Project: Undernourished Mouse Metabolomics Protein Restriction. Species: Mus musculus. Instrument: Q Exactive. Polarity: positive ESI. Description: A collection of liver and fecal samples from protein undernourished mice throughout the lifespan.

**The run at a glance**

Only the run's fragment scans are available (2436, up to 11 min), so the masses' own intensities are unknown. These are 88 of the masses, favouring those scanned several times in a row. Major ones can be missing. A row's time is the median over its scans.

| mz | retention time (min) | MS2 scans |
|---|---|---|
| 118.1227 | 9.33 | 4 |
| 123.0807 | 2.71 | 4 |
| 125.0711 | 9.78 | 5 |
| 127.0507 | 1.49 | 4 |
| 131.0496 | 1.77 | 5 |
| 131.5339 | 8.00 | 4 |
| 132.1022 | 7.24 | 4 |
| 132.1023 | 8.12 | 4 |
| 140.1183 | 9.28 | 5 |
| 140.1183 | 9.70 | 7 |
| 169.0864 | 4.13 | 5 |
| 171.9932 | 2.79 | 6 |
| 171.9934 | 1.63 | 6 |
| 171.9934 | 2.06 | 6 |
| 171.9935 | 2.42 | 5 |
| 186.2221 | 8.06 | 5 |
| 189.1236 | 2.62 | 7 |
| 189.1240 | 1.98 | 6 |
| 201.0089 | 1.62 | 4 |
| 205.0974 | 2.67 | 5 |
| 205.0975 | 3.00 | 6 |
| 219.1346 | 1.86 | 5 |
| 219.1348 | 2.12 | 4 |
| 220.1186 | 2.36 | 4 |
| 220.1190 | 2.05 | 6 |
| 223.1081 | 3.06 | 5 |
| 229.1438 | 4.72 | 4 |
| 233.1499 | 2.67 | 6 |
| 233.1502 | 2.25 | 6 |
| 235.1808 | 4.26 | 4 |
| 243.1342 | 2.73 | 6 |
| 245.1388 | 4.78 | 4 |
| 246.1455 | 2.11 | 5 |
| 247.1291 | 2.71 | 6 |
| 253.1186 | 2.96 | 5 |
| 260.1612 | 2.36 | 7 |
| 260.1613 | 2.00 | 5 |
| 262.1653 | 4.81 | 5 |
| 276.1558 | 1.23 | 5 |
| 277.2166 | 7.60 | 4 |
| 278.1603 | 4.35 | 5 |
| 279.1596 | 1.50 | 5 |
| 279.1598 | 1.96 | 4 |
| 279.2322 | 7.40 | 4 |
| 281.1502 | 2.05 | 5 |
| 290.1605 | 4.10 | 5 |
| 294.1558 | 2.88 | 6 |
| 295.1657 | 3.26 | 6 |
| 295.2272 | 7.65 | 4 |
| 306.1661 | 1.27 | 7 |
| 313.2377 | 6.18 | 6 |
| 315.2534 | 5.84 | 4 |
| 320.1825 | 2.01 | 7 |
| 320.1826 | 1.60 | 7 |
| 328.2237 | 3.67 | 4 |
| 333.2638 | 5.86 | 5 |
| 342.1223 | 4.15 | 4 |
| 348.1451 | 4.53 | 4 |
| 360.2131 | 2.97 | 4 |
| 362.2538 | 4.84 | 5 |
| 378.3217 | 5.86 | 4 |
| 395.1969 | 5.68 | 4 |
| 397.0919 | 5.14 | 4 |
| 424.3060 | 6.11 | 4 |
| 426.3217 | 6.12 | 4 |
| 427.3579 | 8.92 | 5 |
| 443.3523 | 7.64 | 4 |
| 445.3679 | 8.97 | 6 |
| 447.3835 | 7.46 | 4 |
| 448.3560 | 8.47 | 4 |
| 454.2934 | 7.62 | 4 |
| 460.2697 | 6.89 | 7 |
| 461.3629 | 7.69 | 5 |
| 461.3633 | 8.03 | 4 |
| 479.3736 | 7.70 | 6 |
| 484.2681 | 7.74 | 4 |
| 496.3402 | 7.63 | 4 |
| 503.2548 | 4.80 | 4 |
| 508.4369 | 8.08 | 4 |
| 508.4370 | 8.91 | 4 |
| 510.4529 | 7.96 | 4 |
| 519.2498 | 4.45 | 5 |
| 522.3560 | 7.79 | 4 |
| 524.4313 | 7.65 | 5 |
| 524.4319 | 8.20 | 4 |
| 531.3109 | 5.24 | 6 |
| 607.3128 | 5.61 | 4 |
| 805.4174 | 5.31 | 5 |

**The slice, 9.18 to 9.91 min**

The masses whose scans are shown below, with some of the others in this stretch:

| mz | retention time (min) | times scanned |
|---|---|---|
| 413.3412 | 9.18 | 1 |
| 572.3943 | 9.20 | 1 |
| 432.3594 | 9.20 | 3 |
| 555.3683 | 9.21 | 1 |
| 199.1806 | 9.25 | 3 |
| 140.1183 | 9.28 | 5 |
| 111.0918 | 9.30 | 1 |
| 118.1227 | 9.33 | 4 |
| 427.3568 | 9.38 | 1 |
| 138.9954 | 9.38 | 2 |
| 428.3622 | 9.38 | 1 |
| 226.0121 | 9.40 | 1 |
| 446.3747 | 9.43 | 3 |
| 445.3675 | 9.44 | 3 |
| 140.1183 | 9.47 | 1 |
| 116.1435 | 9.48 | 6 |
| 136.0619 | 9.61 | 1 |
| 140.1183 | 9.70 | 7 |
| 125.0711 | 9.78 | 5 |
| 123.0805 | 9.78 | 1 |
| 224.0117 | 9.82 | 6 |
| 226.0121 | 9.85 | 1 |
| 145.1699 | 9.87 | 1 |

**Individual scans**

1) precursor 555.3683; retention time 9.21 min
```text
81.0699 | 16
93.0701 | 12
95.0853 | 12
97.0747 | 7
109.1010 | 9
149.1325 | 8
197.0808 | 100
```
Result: Ion formula probably C34H51O6+.
Fragment ions:
  197.0808 = C10H13O4+
  149.1325 = C11H17+
  109.1010 = C8H13+
  95.0853 = C7H11+
  93.0701 = C7H9+
  81.0699 = C6H9+

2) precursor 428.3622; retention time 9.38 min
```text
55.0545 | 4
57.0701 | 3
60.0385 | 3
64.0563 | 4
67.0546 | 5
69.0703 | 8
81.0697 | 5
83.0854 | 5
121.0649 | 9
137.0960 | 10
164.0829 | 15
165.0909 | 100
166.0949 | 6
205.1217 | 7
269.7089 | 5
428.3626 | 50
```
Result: Ion formula probably C29H47O2+. What was isolated is the M+1 isotope of that ion.

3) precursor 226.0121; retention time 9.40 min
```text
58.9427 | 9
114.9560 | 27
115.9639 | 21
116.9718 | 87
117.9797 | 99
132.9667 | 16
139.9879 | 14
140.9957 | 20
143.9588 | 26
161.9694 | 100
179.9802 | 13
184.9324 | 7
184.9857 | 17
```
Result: Reads as inorganic or metal-containing ion.

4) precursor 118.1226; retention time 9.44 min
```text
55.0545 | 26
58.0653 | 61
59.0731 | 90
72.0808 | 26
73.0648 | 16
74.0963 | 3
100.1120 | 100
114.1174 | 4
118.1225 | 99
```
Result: Likely N,N-Diethylethanolamine, CCN(CC)CCO (C6H15NO, [M+H]+).
Fragment ions:
  118.1225 = C6H16NO+ (precursor)
  100.1120 = C6H14N+
  73.0648 = C4H9O+
  72.0808 = C4H10N+
  58.0653 = C3H8N+
  55.0545 = C4H7+
Chance of each structure for C6H15NO [M+H]+:
  84% N,N-Diethylethanolamine, CCN(CC)CCO
  16% something else

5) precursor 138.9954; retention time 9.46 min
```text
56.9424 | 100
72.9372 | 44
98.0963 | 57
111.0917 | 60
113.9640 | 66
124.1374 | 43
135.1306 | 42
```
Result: Reads as inorganic or metal-containing ion.

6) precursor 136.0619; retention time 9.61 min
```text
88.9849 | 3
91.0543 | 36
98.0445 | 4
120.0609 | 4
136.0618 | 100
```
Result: Ion formula probably C5H6N5+.

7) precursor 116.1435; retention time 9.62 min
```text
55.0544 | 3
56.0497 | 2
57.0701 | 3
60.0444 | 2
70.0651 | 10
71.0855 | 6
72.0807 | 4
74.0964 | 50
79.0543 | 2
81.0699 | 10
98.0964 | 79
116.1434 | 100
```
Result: Likely formula C7H17N ([M+H]+, ion C7H18N+).

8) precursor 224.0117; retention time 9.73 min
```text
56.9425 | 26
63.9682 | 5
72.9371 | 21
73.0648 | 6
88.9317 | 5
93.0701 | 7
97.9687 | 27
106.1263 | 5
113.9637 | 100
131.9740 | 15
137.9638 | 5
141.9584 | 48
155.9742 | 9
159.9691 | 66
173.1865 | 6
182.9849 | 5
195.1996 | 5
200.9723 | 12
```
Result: Reads as inorganic or metal-containing ion.

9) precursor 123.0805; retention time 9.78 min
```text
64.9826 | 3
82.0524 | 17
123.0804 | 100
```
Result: Composition C8H11O+; not identified further. A better scan would help confirm this.

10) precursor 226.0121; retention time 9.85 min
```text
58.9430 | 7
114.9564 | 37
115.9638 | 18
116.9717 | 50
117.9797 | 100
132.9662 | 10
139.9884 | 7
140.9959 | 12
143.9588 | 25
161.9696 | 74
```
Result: Reads as inorganic or metal-containing ion.

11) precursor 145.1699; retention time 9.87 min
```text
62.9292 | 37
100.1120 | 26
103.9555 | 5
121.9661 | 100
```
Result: Likely formula C8H20N2 ([M+H]+, ion C8H21N2+). Some main peaks are unassigned, so the spectrum may be mixed.

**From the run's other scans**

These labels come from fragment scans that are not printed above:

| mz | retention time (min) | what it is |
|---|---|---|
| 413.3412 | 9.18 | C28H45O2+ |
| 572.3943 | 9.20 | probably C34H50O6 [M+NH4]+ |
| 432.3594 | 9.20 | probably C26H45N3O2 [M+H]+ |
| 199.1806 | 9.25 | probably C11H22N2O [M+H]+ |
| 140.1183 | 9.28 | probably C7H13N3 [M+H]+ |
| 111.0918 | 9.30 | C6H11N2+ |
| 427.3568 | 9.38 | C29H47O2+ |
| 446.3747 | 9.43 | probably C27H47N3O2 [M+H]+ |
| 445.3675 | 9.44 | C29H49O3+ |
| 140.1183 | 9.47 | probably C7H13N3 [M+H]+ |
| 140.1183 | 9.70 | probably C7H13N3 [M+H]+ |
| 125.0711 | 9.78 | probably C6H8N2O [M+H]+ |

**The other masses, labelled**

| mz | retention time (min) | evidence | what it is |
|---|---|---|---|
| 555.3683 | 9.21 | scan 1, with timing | probably [M+H]+ of the molecule that gives 572.3943 (C34H50O6) |
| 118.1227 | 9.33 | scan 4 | likely N,N-Diethylethanolamine, C6H15NO [M+H]+, usually a lab contaminant |
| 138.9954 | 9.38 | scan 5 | probably an inorganic or metal-containing ion |
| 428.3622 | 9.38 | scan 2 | perhaps an isotope peak of C29H47O2+ |
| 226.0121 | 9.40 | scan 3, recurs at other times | probably an inorganic or metal-containing ion (perhaps background, or a peak's tail) |
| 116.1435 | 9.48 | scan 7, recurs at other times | probably C7H17N [M+H]+ (perhaps background, or a peak's tail) |
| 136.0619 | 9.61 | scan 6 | tentatively C5H6N5+ |
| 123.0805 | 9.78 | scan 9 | probably C8H11O+ |
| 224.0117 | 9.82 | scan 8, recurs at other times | probably an inorganic or metal-containing ion (perhaps background, or a peak's tail) |
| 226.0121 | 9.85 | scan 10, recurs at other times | probably an inorganic or metal-containing ion (perhaps background, or a peak's tail) |
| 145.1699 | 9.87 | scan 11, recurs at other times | probably C8H20N2 [M+H]+ (the spectrum may be mixed) (perhaps background, or a peak's tail) |

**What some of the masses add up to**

- At 9.20 min, 2 masses probably come from one molecule, C34H50O6: 572.3943 [M+NH4]+ and 555.3683 [M+H]+.